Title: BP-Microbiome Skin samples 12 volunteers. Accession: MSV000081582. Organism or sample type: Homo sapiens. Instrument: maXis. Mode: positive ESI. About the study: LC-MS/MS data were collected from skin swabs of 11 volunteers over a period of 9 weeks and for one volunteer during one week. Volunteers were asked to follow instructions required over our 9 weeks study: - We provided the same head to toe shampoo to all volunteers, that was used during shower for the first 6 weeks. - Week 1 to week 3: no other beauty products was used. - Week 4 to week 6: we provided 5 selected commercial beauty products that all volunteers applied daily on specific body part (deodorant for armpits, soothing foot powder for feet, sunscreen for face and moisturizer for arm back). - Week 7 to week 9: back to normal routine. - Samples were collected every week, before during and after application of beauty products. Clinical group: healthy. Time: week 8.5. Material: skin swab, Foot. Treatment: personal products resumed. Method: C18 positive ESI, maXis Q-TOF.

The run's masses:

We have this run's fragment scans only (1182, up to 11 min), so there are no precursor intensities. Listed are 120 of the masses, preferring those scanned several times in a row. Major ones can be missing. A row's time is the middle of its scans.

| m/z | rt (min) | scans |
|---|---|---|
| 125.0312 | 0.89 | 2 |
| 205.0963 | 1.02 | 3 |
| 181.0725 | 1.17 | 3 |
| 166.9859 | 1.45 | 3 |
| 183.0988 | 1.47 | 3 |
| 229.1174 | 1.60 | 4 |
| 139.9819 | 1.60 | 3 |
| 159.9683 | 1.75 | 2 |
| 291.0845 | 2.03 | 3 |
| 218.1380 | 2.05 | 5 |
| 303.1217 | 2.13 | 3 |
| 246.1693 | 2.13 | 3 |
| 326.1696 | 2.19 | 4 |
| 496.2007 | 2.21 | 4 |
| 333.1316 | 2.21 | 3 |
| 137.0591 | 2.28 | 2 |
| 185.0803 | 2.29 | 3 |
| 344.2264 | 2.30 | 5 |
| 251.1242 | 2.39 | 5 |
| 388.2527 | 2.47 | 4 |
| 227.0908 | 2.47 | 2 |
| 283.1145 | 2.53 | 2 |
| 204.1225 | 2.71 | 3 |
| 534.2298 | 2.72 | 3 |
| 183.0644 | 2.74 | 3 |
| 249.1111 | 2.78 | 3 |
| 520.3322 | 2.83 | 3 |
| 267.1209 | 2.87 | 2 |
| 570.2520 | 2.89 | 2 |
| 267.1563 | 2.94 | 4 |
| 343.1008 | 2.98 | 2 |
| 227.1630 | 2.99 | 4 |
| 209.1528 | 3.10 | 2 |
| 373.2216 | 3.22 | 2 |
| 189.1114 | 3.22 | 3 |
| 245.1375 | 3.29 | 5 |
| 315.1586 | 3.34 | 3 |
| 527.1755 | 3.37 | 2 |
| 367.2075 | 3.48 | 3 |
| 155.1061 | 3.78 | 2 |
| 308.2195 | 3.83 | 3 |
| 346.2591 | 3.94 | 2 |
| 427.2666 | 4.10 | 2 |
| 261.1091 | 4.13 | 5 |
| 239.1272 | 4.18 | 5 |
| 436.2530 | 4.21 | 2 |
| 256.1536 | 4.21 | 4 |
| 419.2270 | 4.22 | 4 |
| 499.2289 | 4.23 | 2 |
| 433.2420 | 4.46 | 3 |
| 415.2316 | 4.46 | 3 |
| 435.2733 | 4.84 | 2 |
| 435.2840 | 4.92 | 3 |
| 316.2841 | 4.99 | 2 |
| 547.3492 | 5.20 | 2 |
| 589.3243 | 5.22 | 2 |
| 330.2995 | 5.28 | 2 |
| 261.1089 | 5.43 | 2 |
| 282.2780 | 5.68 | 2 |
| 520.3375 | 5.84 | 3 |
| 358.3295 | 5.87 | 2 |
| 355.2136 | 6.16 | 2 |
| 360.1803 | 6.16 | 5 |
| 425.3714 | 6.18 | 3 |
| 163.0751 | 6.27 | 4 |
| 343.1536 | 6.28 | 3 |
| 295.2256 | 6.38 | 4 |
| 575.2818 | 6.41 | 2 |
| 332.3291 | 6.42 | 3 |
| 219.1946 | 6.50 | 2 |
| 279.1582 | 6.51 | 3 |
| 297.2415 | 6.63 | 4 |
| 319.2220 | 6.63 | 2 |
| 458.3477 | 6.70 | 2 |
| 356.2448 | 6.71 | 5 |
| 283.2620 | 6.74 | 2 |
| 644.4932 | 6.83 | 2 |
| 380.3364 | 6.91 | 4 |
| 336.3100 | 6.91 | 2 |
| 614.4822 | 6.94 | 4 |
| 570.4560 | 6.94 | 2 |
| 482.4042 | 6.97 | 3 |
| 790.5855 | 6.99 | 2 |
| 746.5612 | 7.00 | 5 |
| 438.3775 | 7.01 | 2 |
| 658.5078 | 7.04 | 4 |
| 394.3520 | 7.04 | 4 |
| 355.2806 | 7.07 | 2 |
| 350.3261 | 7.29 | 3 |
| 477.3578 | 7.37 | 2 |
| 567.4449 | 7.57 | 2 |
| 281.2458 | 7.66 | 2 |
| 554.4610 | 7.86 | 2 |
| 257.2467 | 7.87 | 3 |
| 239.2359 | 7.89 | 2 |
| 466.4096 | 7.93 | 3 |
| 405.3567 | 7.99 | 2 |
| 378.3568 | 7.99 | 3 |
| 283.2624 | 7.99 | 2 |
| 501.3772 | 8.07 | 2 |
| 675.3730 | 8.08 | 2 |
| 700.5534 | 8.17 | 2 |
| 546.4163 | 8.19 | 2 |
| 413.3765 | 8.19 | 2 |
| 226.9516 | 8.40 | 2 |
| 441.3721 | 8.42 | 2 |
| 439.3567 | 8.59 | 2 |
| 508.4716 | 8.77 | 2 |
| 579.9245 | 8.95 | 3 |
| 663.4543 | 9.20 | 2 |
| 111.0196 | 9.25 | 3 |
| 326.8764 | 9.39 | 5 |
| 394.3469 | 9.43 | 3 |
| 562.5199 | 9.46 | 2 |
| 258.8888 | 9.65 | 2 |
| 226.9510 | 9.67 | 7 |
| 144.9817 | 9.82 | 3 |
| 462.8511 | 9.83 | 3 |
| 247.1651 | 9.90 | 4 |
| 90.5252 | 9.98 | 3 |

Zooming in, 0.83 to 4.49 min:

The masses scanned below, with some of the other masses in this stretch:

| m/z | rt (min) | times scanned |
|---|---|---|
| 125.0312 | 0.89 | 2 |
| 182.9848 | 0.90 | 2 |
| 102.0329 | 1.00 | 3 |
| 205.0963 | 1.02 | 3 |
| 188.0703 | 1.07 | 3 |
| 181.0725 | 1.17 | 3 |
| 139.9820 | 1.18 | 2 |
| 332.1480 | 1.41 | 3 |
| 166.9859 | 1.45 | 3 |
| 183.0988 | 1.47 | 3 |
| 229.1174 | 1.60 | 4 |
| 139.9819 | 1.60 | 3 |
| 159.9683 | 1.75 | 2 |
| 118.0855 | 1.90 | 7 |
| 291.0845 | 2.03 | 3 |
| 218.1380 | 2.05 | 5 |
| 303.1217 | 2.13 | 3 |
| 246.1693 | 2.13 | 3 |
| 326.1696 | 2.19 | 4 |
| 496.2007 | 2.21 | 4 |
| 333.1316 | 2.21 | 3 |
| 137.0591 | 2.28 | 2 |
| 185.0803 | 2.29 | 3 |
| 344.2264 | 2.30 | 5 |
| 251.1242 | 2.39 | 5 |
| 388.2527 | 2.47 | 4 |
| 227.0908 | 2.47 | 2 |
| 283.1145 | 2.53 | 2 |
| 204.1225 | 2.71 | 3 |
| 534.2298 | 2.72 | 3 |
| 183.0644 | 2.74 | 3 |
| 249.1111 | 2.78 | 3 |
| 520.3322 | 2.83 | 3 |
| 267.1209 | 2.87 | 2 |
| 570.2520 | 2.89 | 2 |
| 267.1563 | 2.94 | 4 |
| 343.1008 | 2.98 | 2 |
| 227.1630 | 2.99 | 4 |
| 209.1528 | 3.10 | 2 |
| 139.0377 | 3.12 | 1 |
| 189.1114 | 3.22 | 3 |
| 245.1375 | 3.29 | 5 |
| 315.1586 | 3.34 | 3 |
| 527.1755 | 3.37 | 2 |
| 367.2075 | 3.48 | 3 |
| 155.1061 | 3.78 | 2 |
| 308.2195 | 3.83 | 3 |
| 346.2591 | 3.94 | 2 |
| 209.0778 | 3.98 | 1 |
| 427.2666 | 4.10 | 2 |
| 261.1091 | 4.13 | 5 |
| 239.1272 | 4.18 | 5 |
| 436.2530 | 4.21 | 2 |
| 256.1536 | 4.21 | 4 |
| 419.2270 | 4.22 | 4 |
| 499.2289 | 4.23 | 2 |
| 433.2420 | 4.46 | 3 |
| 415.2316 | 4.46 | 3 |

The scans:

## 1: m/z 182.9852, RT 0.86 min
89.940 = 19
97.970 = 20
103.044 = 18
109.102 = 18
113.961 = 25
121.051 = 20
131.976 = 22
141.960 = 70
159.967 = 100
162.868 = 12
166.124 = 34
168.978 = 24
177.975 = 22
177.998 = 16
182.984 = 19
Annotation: Reads as inorganic or metal-containing ion. Estimated probability 0.80.

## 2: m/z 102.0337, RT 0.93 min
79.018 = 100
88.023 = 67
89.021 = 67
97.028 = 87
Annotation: Best ion formula, uncertain: C7H4N+. Possibly formed in the source. Much of the strong signal is not assigned to this ion.

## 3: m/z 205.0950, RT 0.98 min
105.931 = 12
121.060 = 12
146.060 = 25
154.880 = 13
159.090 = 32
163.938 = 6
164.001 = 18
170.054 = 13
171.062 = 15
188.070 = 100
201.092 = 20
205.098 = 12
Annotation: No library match. No confident formula. Precursor loses CH2O2 to 159.090.

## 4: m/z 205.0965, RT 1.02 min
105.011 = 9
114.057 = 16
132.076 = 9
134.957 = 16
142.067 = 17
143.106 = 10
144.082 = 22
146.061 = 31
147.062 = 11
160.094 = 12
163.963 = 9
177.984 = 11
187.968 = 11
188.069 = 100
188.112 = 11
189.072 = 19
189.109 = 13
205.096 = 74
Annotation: Composition C11H13N2O2+; not identified further. A better scan would help confirm this.

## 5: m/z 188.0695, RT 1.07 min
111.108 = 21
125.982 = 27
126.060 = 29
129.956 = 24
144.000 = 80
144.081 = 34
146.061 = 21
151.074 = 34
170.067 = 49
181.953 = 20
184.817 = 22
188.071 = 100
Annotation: Composition C11H10NO2+; not identified further. A better scan would help confirm this. Much of the strong signal is not assigned to this ion.

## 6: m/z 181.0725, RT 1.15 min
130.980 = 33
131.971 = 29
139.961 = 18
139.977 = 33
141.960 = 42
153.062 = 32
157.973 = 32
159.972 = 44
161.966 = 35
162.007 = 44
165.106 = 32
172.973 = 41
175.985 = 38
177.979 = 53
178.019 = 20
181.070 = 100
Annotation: Reads as inorganic or metal-containing ion. A better scan would help confirm this. Estimated probability 0.73.

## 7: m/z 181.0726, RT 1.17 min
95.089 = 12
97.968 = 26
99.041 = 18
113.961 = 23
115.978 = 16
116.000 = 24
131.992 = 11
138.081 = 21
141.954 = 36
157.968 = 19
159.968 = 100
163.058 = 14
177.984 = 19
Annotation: Reads as inorganic or metal-containing ion. A better scan would help confirm this. Estimated probability 0.67.

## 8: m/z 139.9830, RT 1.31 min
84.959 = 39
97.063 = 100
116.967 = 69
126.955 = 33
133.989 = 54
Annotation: Reads as inorganic or metal-containing ion. A better scan would help confirm this. Estimated probability 0.78.

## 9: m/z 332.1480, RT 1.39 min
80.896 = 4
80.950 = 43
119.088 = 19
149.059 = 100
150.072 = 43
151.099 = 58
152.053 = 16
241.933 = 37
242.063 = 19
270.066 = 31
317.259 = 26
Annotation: Composition C18H22NO5+; not identified further. A better scan would help confirm this. Much of the strong signal is not assigned to this ion.

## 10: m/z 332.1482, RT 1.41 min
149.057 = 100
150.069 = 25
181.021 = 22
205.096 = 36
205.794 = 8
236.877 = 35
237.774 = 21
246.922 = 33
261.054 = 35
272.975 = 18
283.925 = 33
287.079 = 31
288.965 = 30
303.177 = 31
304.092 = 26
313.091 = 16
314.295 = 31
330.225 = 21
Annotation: Composition C18H22NO5+; not identified further. A better scan would help confirm this. Much of the strong signal is not assigned to this ion.

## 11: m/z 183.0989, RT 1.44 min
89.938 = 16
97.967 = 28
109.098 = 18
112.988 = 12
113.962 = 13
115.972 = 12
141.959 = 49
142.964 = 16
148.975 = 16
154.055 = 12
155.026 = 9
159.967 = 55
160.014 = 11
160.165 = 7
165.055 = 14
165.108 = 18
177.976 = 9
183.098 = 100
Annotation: Reads as inorganic or metal-containing ion. A better scan would help confirm this. Estimated probability 0.78.

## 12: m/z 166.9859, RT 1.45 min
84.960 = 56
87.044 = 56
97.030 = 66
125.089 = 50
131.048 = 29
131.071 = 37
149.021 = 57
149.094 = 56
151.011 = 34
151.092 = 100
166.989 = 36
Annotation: Reads as inorganic or metal-containing ion. A better scan would help confirm this. Estimated probability 0.73.

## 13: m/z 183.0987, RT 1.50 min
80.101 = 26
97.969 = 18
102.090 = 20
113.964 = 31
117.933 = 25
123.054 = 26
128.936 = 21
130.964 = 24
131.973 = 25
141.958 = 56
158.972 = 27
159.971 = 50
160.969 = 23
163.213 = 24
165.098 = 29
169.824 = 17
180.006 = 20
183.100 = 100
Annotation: Reads as inorganic or metal-containing ion. A better scan would help confirm this. Estimated probability 0.78.

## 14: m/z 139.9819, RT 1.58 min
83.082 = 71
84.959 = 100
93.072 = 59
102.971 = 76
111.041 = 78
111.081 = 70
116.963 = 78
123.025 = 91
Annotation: Reads as inorganic or metal-containing ion. A better scan would help confirm this. Estimated probability 0.75.

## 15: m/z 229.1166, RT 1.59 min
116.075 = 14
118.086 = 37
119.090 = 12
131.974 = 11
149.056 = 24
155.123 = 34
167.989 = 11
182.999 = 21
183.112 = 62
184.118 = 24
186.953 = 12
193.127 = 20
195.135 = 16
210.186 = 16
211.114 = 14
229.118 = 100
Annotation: Composition C10H17N2O4+; not identified further. A better scan would help confirm this.

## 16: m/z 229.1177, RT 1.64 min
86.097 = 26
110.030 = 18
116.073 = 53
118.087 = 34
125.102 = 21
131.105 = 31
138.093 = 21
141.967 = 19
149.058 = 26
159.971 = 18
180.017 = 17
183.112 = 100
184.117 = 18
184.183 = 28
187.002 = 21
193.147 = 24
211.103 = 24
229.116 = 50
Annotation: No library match. No confident formula. Precursor loses CH2O2 to 183.112. Low-mass fragments fit 118.087 C5H12NO2+, 86.097 C5H12N+. Possible markers: 86.097 (leucine or isoleucine immonium).

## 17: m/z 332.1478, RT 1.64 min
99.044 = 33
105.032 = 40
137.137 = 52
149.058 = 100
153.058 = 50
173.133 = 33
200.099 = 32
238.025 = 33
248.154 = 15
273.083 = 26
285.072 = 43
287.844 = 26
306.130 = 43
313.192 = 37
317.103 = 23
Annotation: Best ion formula, uncertain: C18H22NO5+. A better scan would help confirm this. Much of the strong signal is not assigned to this ion.

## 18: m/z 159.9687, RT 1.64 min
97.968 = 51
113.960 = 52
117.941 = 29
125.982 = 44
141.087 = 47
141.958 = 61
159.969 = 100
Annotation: Best ion formula, uncertain: C4H2NO4S+. A better scan would help confirm this. Estimated probability 0.60.
Peak formulas, by exact mass: 159.969 C4H2NO4S+ precursor; 141.958 C4NO3S+ (H2O lost); 125.982 C4NO4+ (H2S lost); 97.968 C3NOS+ (CH2O3 lost)

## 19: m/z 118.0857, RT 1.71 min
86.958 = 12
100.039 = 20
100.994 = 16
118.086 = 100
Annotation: Best ion formula, uncertain: C5H12NO2+. A better scan would help confirm this.

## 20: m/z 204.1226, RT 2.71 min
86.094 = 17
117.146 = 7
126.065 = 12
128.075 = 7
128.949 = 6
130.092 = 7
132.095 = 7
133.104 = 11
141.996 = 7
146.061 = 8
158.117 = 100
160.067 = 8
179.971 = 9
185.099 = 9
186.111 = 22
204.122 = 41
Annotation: Composition C9H18NO4+; not identified further. Estimated probability 0.99. Class: Carboxylic acids and derivatives.
Peak formulas, by exact mass: 204.122 C9H18NO4+ precursor; 186.111 C9H16NO3+ (H2O lost); 158.117 C8H16NO2+ (CH2O2 lost)

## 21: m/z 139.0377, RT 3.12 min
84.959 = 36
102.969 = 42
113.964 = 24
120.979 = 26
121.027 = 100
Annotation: Best ion formula, uncertain: C7H7O3+. A better scan would help confirm this.

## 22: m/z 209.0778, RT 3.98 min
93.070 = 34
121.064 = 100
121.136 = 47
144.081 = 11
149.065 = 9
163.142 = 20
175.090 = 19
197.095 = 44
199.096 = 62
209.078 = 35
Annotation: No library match. No confident formula. Precursor loses H2S to 175.090. Low-mass fragments fit 93.070 C7H9+.

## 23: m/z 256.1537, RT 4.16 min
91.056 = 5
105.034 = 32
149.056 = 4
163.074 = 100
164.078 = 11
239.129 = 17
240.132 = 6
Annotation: Ion C13H22NO4+, likely [M+NH4]+ of C13H18O4; structure open. Estimated probability 0.94. Class: Benzene and substituted derivatives.
Candidates for C13H18O4 [M+NH4]+, with the chance of each: 1-(2-hydroxypropoxy)propan-2-yl benzoate, CC(O)COCC(C)OC(=O)c1ccccc1 (28%); 1-(1-hydroxypropan-2-yloxy)propan-2-yl benzoate, CC(CO)OCC(C)OC(=O)c1ccccc1 (9%); 2-(2-hydroxypropoxy)propyl benzoate, CC(O)COC(C)COC(=O)c1ccccc1 (7%); 2-(1-hydroxypropan-2-yloxy)propyl benzoate, CC(CO)OC(C)COC(=O)c1ccccc1 (3%); not listed (53%)
Peak formulas, by exact mass: 239.129 C13H19O4+ (NH3 lost); 163.074 C10H11O2+; 105.034 C7H5O+

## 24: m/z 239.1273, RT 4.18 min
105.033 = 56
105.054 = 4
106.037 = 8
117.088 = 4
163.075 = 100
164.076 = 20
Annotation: Elutes with scan 23, and together they fit one molecule, C13H18O4, as [M+NH4]+ there and [M+H]+ here. So this ion is probably C13H19O4+.
Peak formulas, by exact mass: 163.075 C10H11O2+ (C3H8O2 lost); 105.054 C4H9O3+; 105.033 C7H5O+

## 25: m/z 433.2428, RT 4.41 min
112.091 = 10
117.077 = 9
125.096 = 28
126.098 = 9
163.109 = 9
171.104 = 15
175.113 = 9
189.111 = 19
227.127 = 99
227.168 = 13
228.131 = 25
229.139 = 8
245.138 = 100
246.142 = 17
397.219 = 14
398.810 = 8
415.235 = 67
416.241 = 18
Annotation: Best ion formula, uncertain: C21H37O9+.
Peak formulas, by exact mass: 415.235 C21H35O8+ (H2O lost); 397.219 C21H33O7+ (2 H2O lost); 245.138 C12H21O5+; 227.127 C12H19O4+; 189.111 C9H17O4+; 125.096 C8H13O+

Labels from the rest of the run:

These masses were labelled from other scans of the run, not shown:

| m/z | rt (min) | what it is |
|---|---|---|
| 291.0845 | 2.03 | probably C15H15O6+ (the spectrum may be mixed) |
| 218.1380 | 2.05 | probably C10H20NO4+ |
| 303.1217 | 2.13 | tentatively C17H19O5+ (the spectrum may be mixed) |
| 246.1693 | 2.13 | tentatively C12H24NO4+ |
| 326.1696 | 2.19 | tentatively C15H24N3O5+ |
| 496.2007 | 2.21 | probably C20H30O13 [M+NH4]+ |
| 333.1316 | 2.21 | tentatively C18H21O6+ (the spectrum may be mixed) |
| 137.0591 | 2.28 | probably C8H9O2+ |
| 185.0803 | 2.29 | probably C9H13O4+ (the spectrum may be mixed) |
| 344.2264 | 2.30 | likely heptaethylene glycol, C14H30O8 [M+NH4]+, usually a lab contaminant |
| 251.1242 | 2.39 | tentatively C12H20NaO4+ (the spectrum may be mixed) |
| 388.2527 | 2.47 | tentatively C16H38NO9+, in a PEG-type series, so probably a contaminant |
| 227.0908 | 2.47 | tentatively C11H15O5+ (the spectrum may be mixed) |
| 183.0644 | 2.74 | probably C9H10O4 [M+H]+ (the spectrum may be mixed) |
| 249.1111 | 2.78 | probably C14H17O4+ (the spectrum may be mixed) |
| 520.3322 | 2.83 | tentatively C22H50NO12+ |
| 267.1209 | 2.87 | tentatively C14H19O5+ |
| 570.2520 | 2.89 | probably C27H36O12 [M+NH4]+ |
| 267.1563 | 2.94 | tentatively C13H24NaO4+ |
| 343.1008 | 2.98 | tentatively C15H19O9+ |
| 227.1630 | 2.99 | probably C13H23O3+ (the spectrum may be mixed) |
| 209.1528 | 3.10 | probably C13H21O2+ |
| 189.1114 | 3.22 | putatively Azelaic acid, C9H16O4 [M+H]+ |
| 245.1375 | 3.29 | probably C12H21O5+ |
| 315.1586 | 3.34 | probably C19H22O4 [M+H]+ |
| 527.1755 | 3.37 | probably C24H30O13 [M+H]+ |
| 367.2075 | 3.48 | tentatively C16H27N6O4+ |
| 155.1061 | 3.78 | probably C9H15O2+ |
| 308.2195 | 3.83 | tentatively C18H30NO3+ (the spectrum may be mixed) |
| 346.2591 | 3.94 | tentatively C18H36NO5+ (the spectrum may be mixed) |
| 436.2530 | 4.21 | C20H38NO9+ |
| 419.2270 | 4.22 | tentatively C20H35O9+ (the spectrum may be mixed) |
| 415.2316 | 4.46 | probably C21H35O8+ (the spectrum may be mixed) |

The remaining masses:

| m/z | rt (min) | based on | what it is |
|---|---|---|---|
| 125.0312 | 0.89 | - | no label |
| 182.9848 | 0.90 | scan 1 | probably an inorganic or metal-containing ion |
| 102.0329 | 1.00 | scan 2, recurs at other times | tentatively C7H4N+ (the spectrum may be mixed) (perhaps background, or a peak's tail) |
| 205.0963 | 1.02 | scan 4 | probably C11H13N2O2+ |
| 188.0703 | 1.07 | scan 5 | probably C11H10NO2+ (the spectrum may be mixed) |
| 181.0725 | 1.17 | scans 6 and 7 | probably an inorganic or metal-containing ion |
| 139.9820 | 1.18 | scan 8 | probably an inorganic or metal-containing ion |
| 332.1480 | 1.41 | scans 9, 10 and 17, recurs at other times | probably C18H22NO5+ (the spectrum may be mixed) (perhaps background, or a peak's tail) |
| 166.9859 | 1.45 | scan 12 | probably an inorganic or metal-containing ion |
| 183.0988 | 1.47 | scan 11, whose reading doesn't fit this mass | no label |
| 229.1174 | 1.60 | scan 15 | probably C10H17N2O4+ |
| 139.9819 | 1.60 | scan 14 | probably an inorganic or metal-containing ion |
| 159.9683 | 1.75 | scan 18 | tentatively C4H2NO4S+ |
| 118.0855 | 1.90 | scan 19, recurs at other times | tentatively C5H12NO2+ (perhaps background, or a peak's tail) |
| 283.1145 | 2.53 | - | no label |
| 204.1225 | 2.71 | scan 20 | C9H18NO4+ |
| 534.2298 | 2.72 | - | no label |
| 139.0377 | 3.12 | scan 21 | tentatively C7H7O3+ |
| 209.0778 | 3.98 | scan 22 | no label |
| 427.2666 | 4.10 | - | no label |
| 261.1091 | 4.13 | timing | probably [M+Na]+ of the molecule that gives 239.1272 (C13H18O4) |
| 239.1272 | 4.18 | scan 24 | probably C13H18O4 [M+H]+ |
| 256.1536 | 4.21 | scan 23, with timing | probably [M+NH4]+ of the molecule that gives 239.1272 (C13H18O4) |
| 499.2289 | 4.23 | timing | probably [2M+Na]+ of the molecule that gives 239.1272 (C13H18O4) |
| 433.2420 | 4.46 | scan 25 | tentatively C21H37O9+ |

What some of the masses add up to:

- At 4.18 min, 4 masses probably come from one molecule, C13H18O4: 239.1272 [M+H]+, 261.1091 [M+Na]+, 256.1536 [M+NH4]+ and 499.2289 [2M+Na]+.